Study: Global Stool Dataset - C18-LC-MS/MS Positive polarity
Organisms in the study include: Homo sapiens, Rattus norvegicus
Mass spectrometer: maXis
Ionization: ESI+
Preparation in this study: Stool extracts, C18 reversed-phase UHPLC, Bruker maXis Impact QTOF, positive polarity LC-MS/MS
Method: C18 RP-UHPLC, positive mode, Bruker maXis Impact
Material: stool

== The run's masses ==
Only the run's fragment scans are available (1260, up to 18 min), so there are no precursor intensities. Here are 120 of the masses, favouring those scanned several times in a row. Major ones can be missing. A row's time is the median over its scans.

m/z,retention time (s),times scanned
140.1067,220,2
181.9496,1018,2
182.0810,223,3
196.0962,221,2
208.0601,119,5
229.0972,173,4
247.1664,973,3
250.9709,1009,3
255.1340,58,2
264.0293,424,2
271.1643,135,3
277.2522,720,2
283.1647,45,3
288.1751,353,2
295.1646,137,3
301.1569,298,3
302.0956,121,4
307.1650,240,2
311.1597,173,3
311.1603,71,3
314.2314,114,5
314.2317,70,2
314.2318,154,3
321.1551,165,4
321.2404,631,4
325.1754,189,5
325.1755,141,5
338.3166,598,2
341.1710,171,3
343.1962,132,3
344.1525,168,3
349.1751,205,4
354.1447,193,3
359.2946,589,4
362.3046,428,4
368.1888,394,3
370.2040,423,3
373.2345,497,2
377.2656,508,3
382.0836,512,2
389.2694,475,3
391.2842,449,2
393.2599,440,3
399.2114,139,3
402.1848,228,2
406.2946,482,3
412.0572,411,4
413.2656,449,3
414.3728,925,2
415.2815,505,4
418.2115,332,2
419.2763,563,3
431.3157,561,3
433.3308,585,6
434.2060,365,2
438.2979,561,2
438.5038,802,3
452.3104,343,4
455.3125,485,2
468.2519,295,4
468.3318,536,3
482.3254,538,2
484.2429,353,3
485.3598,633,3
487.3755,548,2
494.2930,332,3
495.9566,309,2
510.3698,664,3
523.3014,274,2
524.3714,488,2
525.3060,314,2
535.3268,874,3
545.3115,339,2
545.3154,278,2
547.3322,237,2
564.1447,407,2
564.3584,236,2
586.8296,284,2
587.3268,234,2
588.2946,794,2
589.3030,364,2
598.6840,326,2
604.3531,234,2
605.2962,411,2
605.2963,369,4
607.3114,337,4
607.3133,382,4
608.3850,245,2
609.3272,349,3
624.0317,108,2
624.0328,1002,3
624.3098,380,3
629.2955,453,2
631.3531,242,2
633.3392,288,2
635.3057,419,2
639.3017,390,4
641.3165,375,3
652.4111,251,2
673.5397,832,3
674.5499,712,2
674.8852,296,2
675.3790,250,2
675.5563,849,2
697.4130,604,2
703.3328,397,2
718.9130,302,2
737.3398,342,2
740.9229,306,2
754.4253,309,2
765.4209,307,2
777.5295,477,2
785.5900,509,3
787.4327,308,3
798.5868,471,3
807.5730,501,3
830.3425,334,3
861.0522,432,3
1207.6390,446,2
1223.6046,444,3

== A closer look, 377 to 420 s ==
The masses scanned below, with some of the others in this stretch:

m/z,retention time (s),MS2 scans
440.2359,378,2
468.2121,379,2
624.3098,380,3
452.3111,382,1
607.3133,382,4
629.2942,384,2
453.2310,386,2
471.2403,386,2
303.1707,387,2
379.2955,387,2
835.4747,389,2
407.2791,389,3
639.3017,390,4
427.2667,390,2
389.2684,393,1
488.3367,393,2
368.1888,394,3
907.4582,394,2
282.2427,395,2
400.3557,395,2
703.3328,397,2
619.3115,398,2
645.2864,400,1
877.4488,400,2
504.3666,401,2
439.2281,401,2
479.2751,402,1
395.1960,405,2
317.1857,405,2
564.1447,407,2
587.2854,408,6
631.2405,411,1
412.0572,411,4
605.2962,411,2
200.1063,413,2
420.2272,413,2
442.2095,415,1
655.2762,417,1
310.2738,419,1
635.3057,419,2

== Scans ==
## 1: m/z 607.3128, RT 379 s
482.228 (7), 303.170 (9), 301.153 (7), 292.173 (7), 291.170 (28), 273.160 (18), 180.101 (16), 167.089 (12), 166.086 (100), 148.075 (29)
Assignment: C33H43N4O7+; most likely C33H42N4O7 as [M+H]+. No structure assigned. Confidence 0.71. Likely class: Tetrapyrroles and derivatives.
Peak formulas, by exact mass:
  m/z 148.075 C9H10NO+
  m/z 166.086 C9H12NO2+
  m/z 273.160 C16H21N2O2+
  m/z 291.170 C16H23N2O3+
  m/z 301.153 C17H21N2O3+
  m/z 303.170 C17H23N2O3+
  m/z 482.228 C26H32N3O6+

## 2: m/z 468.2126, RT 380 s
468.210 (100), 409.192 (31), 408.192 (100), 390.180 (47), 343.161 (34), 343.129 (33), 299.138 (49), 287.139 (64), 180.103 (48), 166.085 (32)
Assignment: C25H30N3O6+; most likely C25H29N3O6 as [M+H]+. No structure assigned. Confidence 0.73.
Peak formulas, by exact mass:
  m/z 287.139 C16H19N2O3+
  m/z 299.138 C17H19N2O3+
  m/z 343.129 C18H19N2O5+
  m/z 390.180 C23H24N3O3+ loss of C2H6O3
  m/z 408.192 C23H26N3O4+ loss of C2H4O2
  m/z 468.210 C25H30N3O6+ (precursor)

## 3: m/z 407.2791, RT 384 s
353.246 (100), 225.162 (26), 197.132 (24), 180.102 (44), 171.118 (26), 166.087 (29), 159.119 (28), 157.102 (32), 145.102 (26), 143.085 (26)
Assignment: The ion is C24H39O5+.

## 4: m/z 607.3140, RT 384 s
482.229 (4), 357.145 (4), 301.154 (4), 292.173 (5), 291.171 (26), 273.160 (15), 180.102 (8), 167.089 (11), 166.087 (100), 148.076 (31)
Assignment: C33H43N4O7+; most likely C33H42N4O7 as [M+H]+. No structure assigned. Confidence 0.73.
Peak formulas, by exact mass:
  m/z 148.076 C9H10NO+
  m/z 166.087 C9H12NO2+
  m/z 273.160 C16H21N2O2+
  m/z 291.171 C16H23N2O3+
  m/z 357.145 C19H21N2O5+

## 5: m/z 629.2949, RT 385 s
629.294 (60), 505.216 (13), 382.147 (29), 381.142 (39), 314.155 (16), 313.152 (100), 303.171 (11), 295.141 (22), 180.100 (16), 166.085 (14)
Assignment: Elutes with scan 1, and together they fit one molecule, C33H42N4O7, as [M+H]+ there and [M+Na]+ here. That would make the ion C33H42N4NaO7+.
Peak formulas, by exact mass:
  m/z 166.085 C7H10N4O+•
  m/z 295.141 C16H20N2NaO2+
  m/z 313.152 C16H22N2NaO3+
  m/z 629.294 C33H42N4NaO7+ (precursor)

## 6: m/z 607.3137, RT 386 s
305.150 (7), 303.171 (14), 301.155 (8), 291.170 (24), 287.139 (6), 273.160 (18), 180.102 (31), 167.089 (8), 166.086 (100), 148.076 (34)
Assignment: C33H43N4O7+; most likely C33H42N4O7 as [M+H]+. No structure assigned. Confidence 0.71. Likely class: Tetrapyrroles and derivatives.
Peak formulas, by exact mass:
  m/z 148.076 C9H10NO+
  m/z 166.086 C9H12NO2+
  m/z 273.160 C16H21N2O2+
  m/z 287.139 C16H19N2O3+
  m/z 291.170 C16H23N2O3+
  m/z 301.155 C17H21N2O3+
  m/z 303.171 C17H23N2O3+
  m/z 305.150 C16H21N2O4+

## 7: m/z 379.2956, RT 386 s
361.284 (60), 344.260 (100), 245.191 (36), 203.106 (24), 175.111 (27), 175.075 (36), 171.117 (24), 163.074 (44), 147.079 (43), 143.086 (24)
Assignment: Tentative composition C22H39N2O3+.

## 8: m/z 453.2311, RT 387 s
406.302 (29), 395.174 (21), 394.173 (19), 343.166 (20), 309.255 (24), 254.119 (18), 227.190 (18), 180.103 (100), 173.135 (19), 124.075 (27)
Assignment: Formula: undetermined. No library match.

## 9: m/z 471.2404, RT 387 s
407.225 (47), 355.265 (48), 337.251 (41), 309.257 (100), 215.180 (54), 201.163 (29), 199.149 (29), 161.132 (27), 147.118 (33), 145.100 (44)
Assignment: The ion is C24H39O7S+.

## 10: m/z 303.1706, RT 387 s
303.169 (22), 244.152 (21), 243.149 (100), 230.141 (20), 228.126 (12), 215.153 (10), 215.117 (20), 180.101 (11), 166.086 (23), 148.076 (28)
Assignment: Tentatively CCC1=C(C)C(=O)NC1=Cc1[nH]c(C)c(CCC(=O)O)c1C or a related isomer (C17H22N2O3, [M+H]+). This scan alone may not settle the call. Confidence 0.50.
Peak formulas, by exact mass:
  m/z 148.076 C9H10NO+
  m/z 166.086 C9H12NO2+
  m/z 215.117 C13H15N2O+ loss of C4H8O2
  m/z 215.153 C14H19N2+ loss of C3H4O3
  m/z 228.126 C14H16N2O+•
  m/z 230.141 C14H18N2O+•
  m/z 243.149 C15H19N2O+ loss of C2H4O2
  m/z 303.169 C17H23N2O3+ (precursor)
Possible structures for C17H22N2O3 [M+H]+ (probability):
  0.16 CCC1=C(C)C(=O)NC1=Cc1[nH]c(C)c(CCC(=O)O)c1C
  0.03 CCC1=C(CC)C(=Cc2[nH]cc(CCC(=O)O)c2C)NC1=O
  0.03 CCC1=C(C)C(=O)NC1=Cc1cc(C)c(CCCC(=O)O)[nH]1
  0.78 none of these

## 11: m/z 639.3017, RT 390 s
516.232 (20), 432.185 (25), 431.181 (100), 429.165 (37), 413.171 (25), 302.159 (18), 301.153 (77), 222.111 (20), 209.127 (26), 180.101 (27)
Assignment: Formula candidates: C33H43N4O9+, score 0.21. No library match.

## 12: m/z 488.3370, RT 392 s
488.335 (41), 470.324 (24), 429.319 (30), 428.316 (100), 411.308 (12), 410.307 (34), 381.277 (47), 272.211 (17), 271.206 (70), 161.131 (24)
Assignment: C29H46NO5+; most likely C29H45NO5 as [M+H]+. No structure assigned. Confidence 0.93. Likely class: Steroids and steroid derivatives.
Peak formulas, by exact mass:
  m/z 271.206 C19H27O+
  m/z 381.277 C26H37O2+
  m/z 428.316 C27H42NO3+ loss of C2H4O2
  m/z 470.324 C29H44NO4+ loss of H2O
  m/z 488.335 C29H46NO5+ (precursor)

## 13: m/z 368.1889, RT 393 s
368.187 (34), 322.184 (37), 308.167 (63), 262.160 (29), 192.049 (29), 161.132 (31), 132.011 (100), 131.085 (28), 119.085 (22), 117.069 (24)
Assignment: C19H30NO4S+; most likely C19H29NO4S as [M+H]+. No structure assigned. Confidence 0.83.
Peak formulas, by exact mass:
  m/z 117.069 C9H9+
  m/z 119.085 C9H11+
  m/z 131.085 C10H11+
  m/z 132.011 C4H6NO2S+
  m/z 161.132 C12H17+
  m/z 308.167 C17H26NO2S+ loss of C2H4O2
  m/z 322.184 C18H28NO2S+ loss of CH2O2
  m/z 368.187 C19H30NO4S+ (precursor)

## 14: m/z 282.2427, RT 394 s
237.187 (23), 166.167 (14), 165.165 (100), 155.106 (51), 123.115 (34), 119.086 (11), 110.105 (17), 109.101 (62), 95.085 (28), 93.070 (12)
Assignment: The ion is C17H32NO2+.

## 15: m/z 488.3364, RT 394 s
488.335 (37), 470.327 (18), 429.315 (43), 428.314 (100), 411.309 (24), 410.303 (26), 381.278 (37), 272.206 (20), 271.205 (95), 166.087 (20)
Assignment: The ion is C29H46NO5+. Confidence 0.96. Likely class: Steroids and steroid derivatives.
Peak formulas, by exact mass:
  m/z 271.205 C19H27O+
  m/z 381.278 C26H37O2+
  m/z 410.303 C27H40NO2+ loss of C2H6O3
  m/z 411.309 C24H43O5+ loss of C5H3N
  m/z 428.314 C27H42NO3+ loss of C2H4O2
  m/z 470.327 C29H44NO4+ loss of H2O
  m/z 488.335 C29H46NO5+ (precursor)

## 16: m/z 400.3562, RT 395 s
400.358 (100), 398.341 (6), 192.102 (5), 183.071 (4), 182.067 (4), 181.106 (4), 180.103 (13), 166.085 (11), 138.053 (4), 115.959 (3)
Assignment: Tentative composition C27H46NO+. This scan alone may not settle the call.

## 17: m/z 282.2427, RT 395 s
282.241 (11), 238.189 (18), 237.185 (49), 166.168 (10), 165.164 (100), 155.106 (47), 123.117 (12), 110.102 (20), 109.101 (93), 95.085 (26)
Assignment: The ion is C17H32NO2+. Confidence 0.99.
Peak formulas, by exact mass:
  m/z 95.085 C7H11+
  m/z 109.101 C8H13+
  m/z 123.117 C9H15+
  m/z 155.106 C9H15O2+
  m/z 165.164 C12H21+
  m/z 237.185 C15H25O2+ loss of C2H7N
  m/z 282.241 C17H32NO2+ (precursor)

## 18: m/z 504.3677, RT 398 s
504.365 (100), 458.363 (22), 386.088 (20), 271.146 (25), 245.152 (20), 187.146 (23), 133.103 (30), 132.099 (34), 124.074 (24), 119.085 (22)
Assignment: The ion is C30H50NO5+. This scan alone may not settle the call.

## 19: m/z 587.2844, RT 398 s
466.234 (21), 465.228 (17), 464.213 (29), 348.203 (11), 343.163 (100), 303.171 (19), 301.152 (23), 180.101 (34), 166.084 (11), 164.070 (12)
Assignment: C33H39N4O6+; most likely C33H38N4O6 as [M+H]+. No structure assigned. Confidence 0.78. Likely class: Tetrapyrroles and derivatives. This scan alone may not settle the call.
Peak formulas, by exact mass:
  m/z 164.070 C9H10NO2+
  m/z 301.152 C14H23NO6+•
  m/z 303.171 C17H23N2O3+
  m/z 343.163 C19H23N2O4+
  m/z 348.203 C19H28N2O4+•
Possible structures for C33H38N4O6 [M+H]+ (probability):
  0.14 C=CC1=C(C)C(Cc2[nH]c(C=C3N=C(CC4NC(=O)C(C)=C4C=C)C(C)=C3CCC(=O)O)c(CCC(=O)O)c2C)NC1=O (in silico)
  0.86 none of these

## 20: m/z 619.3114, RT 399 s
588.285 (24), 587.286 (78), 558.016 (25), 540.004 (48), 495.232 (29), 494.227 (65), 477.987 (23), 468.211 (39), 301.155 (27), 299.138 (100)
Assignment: Mass differences fit CH4O to 587.286. Formula: undetermined. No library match.

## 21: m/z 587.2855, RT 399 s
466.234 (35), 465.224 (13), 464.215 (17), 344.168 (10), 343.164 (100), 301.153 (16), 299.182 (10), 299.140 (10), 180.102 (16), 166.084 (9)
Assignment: Tentative composition C33H39N4O6+. Confidence 0.56. Likely class: Tetrapyrroles and derivatives.
Peak formulas, by exact mass:
  m/z 301.153 C17H21N2O3+
  m/z 343.164 C19H23N2O4+
  m/z 464.215 C26H30N3O5+
Possible structures for C33H38N4O6 [M+H]+ (probability):
  0.46 Phycourobilin, C=CC1=C(C)C(CC2=NC(=Cc3[nH]c(CC4NC(=O)C(C)=C4C=C)c(C)c3CCC(=O)O)C(CCC(=O)O)=C2C)NC1=O
  0.54 none of these

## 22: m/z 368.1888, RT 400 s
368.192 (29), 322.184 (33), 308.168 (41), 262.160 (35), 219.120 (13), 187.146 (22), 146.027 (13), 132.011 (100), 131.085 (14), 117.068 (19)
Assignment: C19H30NO4S+; most likely C19H29NO4S as [M+H]+. No structure assigned. Confidence 0.87.
Peak formulas, by exact mass:
  m/z 131.085 C10H11+
  m/z 132.011 C4H6NO2S+
  m/z 146.027 C5H8NO2S+
  m/z 219.120 C14H19S+
  m/z 308.168 C17H26NO2S+ loss of C2H4O2
  m/z 322.184 C18H28NO2S+ loss of CH2O2
  m/z 368.192 C19H30NO4S+ (precursor)

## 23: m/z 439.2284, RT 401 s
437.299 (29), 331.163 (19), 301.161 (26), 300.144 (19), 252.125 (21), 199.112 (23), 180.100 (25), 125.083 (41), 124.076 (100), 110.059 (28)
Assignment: By mass alone: 124.076 C7H10NO+. Formula: undetermined. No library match.

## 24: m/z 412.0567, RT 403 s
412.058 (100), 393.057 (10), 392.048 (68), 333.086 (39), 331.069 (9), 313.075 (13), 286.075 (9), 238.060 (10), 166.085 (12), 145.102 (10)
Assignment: C17H13F3N3O4S+; most likely C17H12F3N3O4S as [M+H]+. No structure assigned.

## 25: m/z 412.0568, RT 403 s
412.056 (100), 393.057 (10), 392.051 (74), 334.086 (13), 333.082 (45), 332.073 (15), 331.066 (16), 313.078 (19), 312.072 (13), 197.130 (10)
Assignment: [M+H]+ of C17H12F3N3O4S; best candidate, uncertain: Carboxylic acid celecoxib, NS(=O)(=O)c1ccc(-n2nc(C(F)(F)F)cc2-c2ccc(C(=O)O)cc2)cc1. Confidence 0.69.
Peak formulas, by exact mass:
  m/z 312.072 C14H11F3N2O3+•
  m/z 332.073 C17H12F2NO4+ loss of HFN2S
  m/z 333.082 C17H12F3N2O2+ loss of HNO2S
  m/z 392.051 C17H12F2N3O4S+ loss of HF
  m/z 412.056 C17H13F3N3O4S+ (precursor)
Possible structures for C17H12F3N3O4S [M+H]+ (probability):
  0.69 Carboxylic acid celecoxib, NS(=O)(=O)c1ccc(-n2nc(C(F)(F)F)cc2-c2ccc(C(=O)O)cc2)cc1
  0.07 NS(=O)(=O)c1ccc(-n2nc(C(F)(F)F)cc2-c2ccc3c(c2)OCO3)cc1
  0.24 none of these

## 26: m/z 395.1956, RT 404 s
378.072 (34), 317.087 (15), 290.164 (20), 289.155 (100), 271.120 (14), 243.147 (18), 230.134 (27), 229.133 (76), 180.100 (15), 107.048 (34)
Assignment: C23H27N2O4+; most likely C23H26N2O4 as [M+H]+. No structure assigned.

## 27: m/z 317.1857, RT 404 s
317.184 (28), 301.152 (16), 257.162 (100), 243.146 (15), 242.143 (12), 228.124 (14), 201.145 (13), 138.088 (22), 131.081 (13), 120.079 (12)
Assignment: Tentative composition C18H25N2O3+.

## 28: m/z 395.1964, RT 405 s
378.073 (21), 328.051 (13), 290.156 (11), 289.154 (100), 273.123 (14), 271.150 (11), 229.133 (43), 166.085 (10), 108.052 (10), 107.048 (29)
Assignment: C23H27N2O4+; most likely C23H26N2O4 as [M+H]+. No structure assigned. Confidence 0.78.
Peak formulas, by exact mass:
  m/z 107.048 C7H7O+
  m/z 166.085 C9H12NO2+
  m/z 229.133 C14H17N2O+
  m/z 273.123 C15H17N2O3+
  m/z 289.154 C16H21N2O3+

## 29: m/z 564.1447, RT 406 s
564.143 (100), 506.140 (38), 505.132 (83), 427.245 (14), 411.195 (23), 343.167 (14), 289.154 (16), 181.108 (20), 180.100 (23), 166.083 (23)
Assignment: Formula: undetermined. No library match.

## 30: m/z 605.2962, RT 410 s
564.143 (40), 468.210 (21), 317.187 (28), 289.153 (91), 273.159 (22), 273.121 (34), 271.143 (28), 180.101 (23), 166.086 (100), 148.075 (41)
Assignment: The ion is C33H41N4O7+. Confidence 0.90. Likely class: Tetrapyrroles and derivatives. This scan alone may not settle the call.
Peak formulas, by exact mass:
  m/z 148.075 C9H10NO+
  m/z 166.086 C9H12NO2+
  m/z 271.143 C16H19N2O2+
  m/z 273.121 C12H19NO6+•
  m/z 273.159 C16H21N2O2+
  m/z 289.153 C16H21N2O3+
  m/z 317.187 C21H23N3+•
  m/z 468.210 C25H30N3O6+

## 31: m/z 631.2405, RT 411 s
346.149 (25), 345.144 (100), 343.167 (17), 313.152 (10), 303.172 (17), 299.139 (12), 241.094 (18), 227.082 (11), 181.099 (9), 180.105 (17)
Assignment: Formula: undetermined. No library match.

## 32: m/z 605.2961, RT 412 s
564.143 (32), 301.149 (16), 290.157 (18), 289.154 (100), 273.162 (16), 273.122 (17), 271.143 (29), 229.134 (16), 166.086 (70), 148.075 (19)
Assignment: The ion is C33H41N4O7+. Confidence 0.92. Likely class: Tetrapyrroles and derivatives.
Peak formulas, by exact mass:
  m/z 148.075 C9H10NO+
  m/z 166.086 C9H12NO2+
  m/z 271.143 C16H19N2O2+
  m/z 273.122 C15H17N2O3+
  m/z 289.154 C16H21N2O3+
  m/z 301.149 C12H21N4O5+

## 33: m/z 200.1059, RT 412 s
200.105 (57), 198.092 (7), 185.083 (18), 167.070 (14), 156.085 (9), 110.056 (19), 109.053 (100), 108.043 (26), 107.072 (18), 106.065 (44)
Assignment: C13H14NO+; most likely C13H13NO as [M+H]+. No structure assigned. This scan alone may not settle the call. Confidence 0.79.
Peak formulas, by exact mass:
  m/z 106.065 C7H8N+ loss of C6H6O
  m/z 107.072 C7H9N+•
  m/z 108.043 C6H6NO+ loss of C7H8
  m/z 109.053 C6H7NO+•
  m/z 185.083 C12H11NO+•
  m/z 200.105 C13H14NO+ (precursor)
Possible structures for C13H13NO [M+H]+ (probability):
  0.18 p-(p-Toluidino)phenol, Cc1ccc(Nc2ccc(O)cc2)cc1
  0.82 none of these

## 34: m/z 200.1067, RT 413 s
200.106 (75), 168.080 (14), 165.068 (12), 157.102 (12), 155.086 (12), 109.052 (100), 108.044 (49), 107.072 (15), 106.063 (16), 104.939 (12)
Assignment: C13H14NO+; most likely C13H13NO as [M+H]+. No structure assigned. Confidence 0.85.
Peak formulas, by exact mass:
  m/z 107.072 C7H9N+•
  m/z 108.044 C6H6NO+ loss of C7H8
  m/z 109.052 C6H7NO+•
  m/z 155.086 C12H11+ loss of CH3NO
  m/z 168.080 C12H10N+ loss of CH4O
  m/z 200.106 C13H14NO+ (precursor)
Possible structures for C13H13NO [M+H]+ (probability):
  0.20 p-(p-Toluidino)phenol, Cc1ccc(Nc2ccc(O)cc2)cc1
  0.80 none of these

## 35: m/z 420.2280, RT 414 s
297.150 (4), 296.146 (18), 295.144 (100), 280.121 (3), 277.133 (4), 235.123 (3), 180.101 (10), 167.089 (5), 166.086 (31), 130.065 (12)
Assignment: Tentative composition C25H30N3O3+. Confidence 0.61.
Peak formulas, by exact mass:
  m/z 130.065 C9H8N+
  m/z 166.086 C9H12NO2+
  m/z 295.144 C18H19N2O2+

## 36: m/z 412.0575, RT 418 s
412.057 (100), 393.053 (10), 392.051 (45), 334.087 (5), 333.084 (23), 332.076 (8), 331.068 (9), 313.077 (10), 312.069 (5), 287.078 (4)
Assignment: The ion is C17H13F3N3O4S+. Confidence 1.00. Likely class: Azoles.
Peak formulas, by exact mass:
  m/z 287.078 C16H10F3N2+
  m/z 312.069 C17H10F2N2O2+•
  m/z 313.077 C17H11F2N2O2+ loss of H2FNO2S
  m/z 331.068 C17H10F3N2O2+ loss of H3NO2S
  m/z 332.076 C17H11F3N2O2+•
  m/z 333.084 C17H12F3N2O2+ loss of HNO2S
  m/z 392.051 C17H12F2N3O4S+ loss of HF
  m/z 412.057 C17H13F3N3O4S+ (precursor)

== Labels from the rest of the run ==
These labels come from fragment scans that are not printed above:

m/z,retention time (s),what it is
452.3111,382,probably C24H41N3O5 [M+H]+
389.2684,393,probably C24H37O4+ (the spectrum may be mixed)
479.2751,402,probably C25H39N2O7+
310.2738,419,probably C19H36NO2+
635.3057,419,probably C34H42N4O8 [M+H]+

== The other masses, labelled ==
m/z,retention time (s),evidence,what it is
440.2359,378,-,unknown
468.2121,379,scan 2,probably C25H29N3O6 [M+H]+
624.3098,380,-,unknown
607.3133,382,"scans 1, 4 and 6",probably C33H42N4O7 [M+H]+
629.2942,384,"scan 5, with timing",probably [M+Na]+ of the molecule that gives 607.3133 (C33H42N4O7)
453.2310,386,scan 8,unknown
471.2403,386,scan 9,probably C24H39O7S+
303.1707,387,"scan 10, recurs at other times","tentatively CCC1=C(C)C(=O)NC1=Cc1[nH]c(C)c(CCC(=O)O)c1C or an isomer, C17H22N2O3 [M+H]+ (perhaps background, or a peak's tail)"
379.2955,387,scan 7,tentatively C22H39N2O3+
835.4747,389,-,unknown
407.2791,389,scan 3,probably C24H39O5+
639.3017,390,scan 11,unknown
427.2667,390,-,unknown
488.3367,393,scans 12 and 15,probably C29H45NO5 [M+H]+
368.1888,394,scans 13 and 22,probably C19H29NO4S [M+H]+
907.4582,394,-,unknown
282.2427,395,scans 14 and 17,probably C17H32NO2+
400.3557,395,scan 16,tentatively C27H46NO+
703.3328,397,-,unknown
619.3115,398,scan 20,unknown
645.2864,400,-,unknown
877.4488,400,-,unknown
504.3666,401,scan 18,probably C30H50NO5+
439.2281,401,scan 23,unknown
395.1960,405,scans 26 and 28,probably C23H26N2O4 [M+H]+
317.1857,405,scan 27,tentatively C18H25N2O3+
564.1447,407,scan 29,unknown
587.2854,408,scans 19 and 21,probably C33H38N4O6 [M+H]+
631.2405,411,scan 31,unknown
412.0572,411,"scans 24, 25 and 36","tentatively Carboxylic acid celecoxib, C17H12F3N3O4S [M+H]+"
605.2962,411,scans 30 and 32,probably C33H41N4O7+
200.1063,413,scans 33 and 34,probably C13H13NO [M+H]+
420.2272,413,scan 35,tentatively C25H30N3O3+
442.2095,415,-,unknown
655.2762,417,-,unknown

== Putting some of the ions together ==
- At 382 s, 2 masses probably come from one molecule, C33H42N4O7: 607.3133 [M+H]+ and 629.2942 [M+Na]+.